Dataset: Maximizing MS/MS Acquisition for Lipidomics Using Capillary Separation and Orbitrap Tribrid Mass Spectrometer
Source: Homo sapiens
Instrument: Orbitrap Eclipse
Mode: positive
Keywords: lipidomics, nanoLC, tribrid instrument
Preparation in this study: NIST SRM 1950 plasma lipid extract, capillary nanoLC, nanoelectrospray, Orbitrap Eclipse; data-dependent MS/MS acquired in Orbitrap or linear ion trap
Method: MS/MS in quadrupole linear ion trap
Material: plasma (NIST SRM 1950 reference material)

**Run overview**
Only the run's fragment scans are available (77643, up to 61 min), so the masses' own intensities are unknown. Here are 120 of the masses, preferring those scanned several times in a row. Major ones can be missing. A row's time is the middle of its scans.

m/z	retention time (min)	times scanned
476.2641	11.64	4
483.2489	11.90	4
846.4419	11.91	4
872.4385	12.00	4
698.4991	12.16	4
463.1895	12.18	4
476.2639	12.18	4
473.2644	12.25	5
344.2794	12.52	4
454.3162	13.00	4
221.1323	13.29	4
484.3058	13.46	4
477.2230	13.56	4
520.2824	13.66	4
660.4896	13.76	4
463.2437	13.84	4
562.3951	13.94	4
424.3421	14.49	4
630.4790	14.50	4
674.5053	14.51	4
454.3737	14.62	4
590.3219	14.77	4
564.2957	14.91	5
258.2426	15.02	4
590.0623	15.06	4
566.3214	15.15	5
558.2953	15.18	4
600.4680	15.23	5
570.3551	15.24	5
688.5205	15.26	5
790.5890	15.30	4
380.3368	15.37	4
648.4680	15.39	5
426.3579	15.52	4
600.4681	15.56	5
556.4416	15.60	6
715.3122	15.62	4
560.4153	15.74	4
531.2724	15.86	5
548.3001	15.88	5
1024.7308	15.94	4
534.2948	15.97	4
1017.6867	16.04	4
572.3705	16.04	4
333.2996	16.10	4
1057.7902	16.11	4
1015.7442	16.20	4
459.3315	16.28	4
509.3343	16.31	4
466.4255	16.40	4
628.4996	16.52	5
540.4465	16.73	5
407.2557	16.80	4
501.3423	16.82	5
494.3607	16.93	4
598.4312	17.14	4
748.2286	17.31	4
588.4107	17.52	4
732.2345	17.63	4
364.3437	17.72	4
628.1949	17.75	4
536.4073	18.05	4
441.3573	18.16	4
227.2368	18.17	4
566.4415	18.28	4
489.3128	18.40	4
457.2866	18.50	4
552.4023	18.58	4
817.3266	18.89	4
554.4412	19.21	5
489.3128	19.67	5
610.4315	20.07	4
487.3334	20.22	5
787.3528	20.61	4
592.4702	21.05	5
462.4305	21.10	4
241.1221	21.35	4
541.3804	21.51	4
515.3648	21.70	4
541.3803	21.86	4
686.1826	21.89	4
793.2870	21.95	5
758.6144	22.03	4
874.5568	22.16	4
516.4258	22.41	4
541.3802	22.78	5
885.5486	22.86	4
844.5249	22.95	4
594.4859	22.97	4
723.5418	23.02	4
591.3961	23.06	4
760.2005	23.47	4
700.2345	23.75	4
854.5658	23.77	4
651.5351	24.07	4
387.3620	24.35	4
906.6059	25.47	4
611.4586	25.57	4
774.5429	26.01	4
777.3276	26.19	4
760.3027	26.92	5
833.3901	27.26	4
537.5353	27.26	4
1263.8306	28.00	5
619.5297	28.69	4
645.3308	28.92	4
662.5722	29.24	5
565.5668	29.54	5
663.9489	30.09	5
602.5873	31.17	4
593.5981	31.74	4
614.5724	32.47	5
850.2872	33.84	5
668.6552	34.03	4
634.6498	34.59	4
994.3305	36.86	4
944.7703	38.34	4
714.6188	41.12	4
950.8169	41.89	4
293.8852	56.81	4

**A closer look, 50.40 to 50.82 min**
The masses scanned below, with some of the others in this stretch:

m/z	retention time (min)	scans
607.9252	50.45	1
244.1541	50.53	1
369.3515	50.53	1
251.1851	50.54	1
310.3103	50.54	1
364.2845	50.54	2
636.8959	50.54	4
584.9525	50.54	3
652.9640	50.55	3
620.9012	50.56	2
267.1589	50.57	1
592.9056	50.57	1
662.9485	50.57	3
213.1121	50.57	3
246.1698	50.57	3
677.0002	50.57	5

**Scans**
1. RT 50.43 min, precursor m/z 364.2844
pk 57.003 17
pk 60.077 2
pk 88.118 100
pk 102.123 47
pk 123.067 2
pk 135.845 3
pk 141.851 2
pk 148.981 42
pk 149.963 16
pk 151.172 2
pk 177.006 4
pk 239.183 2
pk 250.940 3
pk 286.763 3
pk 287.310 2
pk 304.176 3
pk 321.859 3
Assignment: Tentative composition C22H38NO3+. A better scan would help confirm this. Some main peaks are unassigned, so the spectrum may be mixed.

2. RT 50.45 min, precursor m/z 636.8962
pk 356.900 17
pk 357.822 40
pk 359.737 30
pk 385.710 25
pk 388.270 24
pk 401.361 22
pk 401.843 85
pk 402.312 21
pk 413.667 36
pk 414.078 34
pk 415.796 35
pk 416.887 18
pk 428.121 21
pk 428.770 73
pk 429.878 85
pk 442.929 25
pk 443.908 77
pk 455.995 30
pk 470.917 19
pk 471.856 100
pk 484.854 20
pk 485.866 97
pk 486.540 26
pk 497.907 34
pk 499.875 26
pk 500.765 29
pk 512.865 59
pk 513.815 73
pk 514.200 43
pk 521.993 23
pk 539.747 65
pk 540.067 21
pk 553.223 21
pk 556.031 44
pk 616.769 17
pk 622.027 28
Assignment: Likely inorganic or metal-containing ion.

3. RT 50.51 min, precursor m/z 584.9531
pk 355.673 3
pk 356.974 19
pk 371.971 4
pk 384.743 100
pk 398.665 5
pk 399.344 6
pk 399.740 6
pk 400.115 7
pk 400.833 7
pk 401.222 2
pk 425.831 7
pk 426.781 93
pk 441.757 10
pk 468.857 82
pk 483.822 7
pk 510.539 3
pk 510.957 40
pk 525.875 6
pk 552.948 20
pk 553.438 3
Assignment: Likely inorganic or metal-containing ion.

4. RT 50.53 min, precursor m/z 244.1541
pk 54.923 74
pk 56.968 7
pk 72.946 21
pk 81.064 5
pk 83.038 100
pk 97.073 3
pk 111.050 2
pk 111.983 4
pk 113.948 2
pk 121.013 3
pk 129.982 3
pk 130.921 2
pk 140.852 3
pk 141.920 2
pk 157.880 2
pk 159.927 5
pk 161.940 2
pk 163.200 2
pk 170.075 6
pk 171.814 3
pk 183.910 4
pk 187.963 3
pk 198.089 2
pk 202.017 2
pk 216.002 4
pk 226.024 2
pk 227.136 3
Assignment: Ion formula C12H22NO4+; adduct and structure open. A better scan would help confirm this.

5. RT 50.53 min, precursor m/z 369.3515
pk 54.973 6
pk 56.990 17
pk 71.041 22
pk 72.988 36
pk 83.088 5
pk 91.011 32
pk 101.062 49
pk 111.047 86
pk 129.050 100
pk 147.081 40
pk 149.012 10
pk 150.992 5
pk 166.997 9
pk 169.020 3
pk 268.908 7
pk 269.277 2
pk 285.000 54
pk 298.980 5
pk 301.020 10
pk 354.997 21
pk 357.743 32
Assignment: Tentative composition C27H45+. May be an in-source fragment. Some main peaks are unassigned, so the spectrum may be mixed.

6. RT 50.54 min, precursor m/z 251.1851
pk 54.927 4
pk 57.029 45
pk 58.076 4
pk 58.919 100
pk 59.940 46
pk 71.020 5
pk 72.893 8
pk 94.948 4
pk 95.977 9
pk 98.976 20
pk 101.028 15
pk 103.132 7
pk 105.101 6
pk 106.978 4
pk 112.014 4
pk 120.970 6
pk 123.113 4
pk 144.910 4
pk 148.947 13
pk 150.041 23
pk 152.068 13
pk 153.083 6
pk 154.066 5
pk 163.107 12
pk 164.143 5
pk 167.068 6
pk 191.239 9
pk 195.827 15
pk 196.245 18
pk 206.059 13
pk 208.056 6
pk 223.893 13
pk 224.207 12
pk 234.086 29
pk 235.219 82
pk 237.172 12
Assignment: No confident match or formula.

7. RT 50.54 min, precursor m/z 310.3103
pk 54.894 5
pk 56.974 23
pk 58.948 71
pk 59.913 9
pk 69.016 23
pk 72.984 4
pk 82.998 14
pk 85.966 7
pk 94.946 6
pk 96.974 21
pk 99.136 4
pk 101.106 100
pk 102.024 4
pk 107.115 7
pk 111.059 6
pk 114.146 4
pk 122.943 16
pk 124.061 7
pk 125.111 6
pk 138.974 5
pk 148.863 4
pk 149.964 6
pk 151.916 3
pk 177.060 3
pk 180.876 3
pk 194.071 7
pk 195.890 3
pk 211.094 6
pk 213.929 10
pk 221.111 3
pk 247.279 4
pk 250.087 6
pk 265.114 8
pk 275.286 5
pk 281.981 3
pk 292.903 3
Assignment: Tentative composition C20H40NO+. Some main peaks are unassigned, so the spectrum may be mixed.

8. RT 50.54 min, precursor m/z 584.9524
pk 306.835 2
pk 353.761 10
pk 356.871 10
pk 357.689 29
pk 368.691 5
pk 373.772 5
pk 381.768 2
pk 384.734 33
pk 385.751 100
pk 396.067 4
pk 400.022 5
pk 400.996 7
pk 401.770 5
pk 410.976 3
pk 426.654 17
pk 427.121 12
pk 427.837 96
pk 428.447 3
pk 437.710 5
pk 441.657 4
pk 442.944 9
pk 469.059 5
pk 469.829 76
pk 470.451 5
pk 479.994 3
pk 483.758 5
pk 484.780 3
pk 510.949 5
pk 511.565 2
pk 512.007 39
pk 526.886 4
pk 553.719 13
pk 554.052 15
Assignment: Likely inorganic or metal-containing ion.

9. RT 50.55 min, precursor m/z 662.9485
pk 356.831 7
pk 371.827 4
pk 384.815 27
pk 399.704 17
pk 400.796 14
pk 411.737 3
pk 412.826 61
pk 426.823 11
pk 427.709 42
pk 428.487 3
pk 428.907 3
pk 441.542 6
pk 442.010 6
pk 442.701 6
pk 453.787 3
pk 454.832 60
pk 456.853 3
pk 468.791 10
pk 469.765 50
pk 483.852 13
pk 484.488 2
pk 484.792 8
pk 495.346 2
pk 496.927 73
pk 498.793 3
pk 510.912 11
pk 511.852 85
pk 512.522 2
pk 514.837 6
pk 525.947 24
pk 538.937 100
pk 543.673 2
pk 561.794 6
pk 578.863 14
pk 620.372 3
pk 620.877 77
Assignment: Likely inorganic or metal-containing ion.

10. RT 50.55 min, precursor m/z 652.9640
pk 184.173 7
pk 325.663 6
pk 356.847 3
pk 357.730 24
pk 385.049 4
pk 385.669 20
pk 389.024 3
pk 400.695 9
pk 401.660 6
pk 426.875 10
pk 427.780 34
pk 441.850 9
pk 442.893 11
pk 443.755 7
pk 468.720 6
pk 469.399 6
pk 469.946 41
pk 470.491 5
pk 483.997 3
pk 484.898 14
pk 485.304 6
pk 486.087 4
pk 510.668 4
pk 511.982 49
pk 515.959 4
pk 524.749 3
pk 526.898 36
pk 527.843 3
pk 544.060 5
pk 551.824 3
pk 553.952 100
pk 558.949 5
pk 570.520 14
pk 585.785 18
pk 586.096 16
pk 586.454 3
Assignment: Likely inorganic or metal-containing ion.

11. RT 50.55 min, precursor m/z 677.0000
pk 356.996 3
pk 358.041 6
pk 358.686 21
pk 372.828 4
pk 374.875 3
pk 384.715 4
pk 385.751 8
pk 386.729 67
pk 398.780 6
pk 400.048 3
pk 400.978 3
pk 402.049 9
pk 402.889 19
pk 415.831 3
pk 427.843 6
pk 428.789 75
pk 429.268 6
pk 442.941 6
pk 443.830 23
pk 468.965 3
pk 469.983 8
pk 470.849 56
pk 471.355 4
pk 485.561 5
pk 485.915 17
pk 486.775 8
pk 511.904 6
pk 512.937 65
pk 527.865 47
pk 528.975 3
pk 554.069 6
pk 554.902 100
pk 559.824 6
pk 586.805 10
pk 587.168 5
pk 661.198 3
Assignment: Likely inorganic or metal-containing ion.

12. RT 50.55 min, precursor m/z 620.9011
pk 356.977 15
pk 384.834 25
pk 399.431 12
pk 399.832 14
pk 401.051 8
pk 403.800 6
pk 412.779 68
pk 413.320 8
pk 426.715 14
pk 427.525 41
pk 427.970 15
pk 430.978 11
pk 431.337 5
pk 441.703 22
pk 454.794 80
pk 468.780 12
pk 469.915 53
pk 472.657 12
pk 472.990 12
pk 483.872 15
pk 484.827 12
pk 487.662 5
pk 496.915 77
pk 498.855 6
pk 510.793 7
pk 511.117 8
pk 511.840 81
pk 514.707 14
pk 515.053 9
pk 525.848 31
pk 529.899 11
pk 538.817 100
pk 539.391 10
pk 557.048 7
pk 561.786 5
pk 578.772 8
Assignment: Likely inorganic or metal-containing ion.

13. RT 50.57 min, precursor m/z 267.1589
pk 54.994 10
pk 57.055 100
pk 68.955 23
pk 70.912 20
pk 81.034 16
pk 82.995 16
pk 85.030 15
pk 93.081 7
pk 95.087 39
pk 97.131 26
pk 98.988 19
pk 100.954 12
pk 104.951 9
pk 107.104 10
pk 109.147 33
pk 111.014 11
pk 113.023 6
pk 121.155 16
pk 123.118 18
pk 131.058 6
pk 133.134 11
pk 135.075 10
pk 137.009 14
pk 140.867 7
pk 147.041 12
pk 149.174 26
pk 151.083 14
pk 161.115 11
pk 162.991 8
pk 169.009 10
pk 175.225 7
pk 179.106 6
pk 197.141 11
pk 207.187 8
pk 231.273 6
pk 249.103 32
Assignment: Tentative composition C15H23O4+. Some main peaks are unassigned, so the spectrum may be mixed.

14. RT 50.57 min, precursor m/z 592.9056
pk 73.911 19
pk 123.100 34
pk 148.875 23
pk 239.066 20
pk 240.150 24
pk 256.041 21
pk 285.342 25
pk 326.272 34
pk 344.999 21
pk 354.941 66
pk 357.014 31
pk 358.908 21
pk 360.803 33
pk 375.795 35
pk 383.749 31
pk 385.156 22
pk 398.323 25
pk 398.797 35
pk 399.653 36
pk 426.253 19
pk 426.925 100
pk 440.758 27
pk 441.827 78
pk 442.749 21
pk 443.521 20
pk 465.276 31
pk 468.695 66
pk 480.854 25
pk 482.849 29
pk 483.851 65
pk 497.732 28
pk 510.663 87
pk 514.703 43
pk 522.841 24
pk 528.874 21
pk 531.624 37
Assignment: Likely inorganic or metal-containing ion.

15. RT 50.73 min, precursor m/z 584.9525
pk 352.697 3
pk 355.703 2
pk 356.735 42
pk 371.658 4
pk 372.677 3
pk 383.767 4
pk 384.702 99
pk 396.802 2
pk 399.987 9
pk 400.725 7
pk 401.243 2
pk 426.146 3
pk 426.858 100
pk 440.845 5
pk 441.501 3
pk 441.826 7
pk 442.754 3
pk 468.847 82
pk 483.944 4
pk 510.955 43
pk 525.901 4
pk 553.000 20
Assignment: Likely inorganic or metal-containing ion.

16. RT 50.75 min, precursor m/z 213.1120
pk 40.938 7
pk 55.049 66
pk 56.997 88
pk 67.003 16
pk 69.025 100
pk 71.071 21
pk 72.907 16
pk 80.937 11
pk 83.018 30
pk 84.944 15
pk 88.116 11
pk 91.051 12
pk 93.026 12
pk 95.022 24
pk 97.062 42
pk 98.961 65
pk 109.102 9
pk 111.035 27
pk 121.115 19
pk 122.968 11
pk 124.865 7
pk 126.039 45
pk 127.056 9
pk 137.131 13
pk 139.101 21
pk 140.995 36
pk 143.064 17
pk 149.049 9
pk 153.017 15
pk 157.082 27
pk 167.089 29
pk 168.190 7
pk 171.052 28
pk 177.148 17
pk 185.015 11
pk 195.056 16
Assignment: Tentative composition C11H17O4+. Some main peaks are unassigned, so the spectrum may be mixed.

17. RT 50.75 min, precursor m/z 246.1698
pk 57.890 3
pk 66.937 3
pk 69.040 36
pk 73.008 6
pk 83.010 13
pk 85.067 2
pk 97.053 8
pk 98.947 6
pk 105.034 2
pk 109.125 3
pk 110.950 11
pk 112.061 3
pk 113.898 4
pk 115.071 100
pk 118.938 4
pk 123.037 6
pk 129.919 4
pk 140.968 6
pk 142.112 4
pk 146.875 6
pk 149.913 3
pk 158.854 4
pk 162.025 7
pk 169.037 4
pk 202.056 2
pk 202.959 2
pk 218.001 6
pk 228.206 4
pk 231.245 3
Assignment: Tentative composition C12H24NO4+. Some main peaks are unassigned, so the spectrum may be mixed.

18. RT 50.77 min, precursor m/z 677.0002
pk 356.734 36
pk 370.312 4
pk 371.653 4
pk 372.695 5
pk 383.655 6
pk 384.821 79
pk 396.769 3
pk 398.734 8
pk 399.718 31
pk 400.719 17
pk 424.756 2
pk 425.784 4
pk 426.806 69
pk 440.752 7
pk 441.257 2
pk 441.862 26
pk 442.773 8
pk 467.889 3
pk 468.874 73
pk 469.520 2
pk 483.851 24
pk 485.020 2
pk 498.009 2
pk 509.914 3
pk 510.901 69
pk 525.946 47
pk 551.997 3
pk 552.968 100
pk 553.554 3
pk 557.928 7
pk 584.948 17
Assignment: Likely inorganic or metal-containing ion.

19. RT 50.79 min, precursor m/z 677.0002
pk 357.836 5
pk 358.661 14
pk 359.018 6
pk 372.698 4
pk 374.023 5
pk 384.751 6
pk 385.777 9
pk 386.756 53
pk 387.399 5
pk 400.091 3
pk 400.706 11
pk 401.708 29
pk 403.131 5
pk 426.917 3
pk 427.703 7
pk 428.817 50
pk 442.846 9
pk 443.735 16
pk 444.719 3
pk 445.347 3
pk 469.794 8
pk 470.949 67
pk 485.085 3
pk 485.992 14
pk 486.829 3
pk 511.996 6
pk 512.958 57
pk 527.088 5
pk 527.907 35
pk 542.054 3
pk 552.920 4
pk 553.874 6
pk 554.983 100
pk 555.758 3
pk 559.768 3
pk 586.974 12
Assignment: Likely inorganic or metal-containing ion.

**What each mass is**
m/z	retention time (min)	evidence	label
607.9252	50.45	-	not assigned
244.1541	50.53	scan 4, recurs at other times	probably C12H22NO4+ (perhaps background, or a peak's tail)
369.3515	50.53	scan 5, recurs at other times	tentatively C27H45+ (the spectrum may be mixed) (perhaps background, or a peak's tail)
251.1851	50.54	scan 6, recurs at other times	not assigned (perhaps background, or a peak's tail)
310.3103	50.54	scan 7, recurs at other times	tentatively C20H40NO+ (the spectrum may be mixed) (perhaps background, or a peak's tail)
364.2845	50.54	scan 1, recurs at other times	tentatively C22H38NO3+ (the spectrum may be mixed) (perhaps background, or a peak's tail)
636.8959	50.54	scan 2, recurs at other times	probably an inorganic or metal-containing ion (perhaps background, or a peak's tail)
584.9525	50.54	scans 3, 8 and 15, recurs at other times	probably an inorganic or metal-containing ion (perhaps background, or a peak's tail)
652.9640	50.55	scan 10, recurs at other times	probably an inorganic or metal-containing ion (perhaps background, or a peak's tail)
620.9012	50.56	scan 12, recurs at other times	probably an inorganic or metal-containing ion (perhaps background, or a peak's tail)
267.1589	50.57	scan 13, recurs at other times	tentatively C15H23O4+ (the spectrum may be mixed) (perhaps background, or a peak's tail)
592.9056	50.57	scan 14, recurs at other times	probably an inorganic or metal-containing ion (perhaps background, or a peak's tail)
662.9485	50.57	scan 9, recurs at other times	probably an inorganic or metal-containing ion (perhaps background, or a peak's tail)
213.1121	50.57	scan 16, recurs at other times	tentatively C11H17O4+ (the spectrum may be mixed) (perhaps background, or a peak's tail)
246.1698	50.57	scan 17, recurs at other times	tentatively C12H24NO4+ (the spectrum may be mixed) (perhaps background, or a peak's tail)
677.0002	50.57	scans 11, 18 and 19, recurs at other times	probably an inorganic or metal-containing ion (perhaps background, or a peak's tail)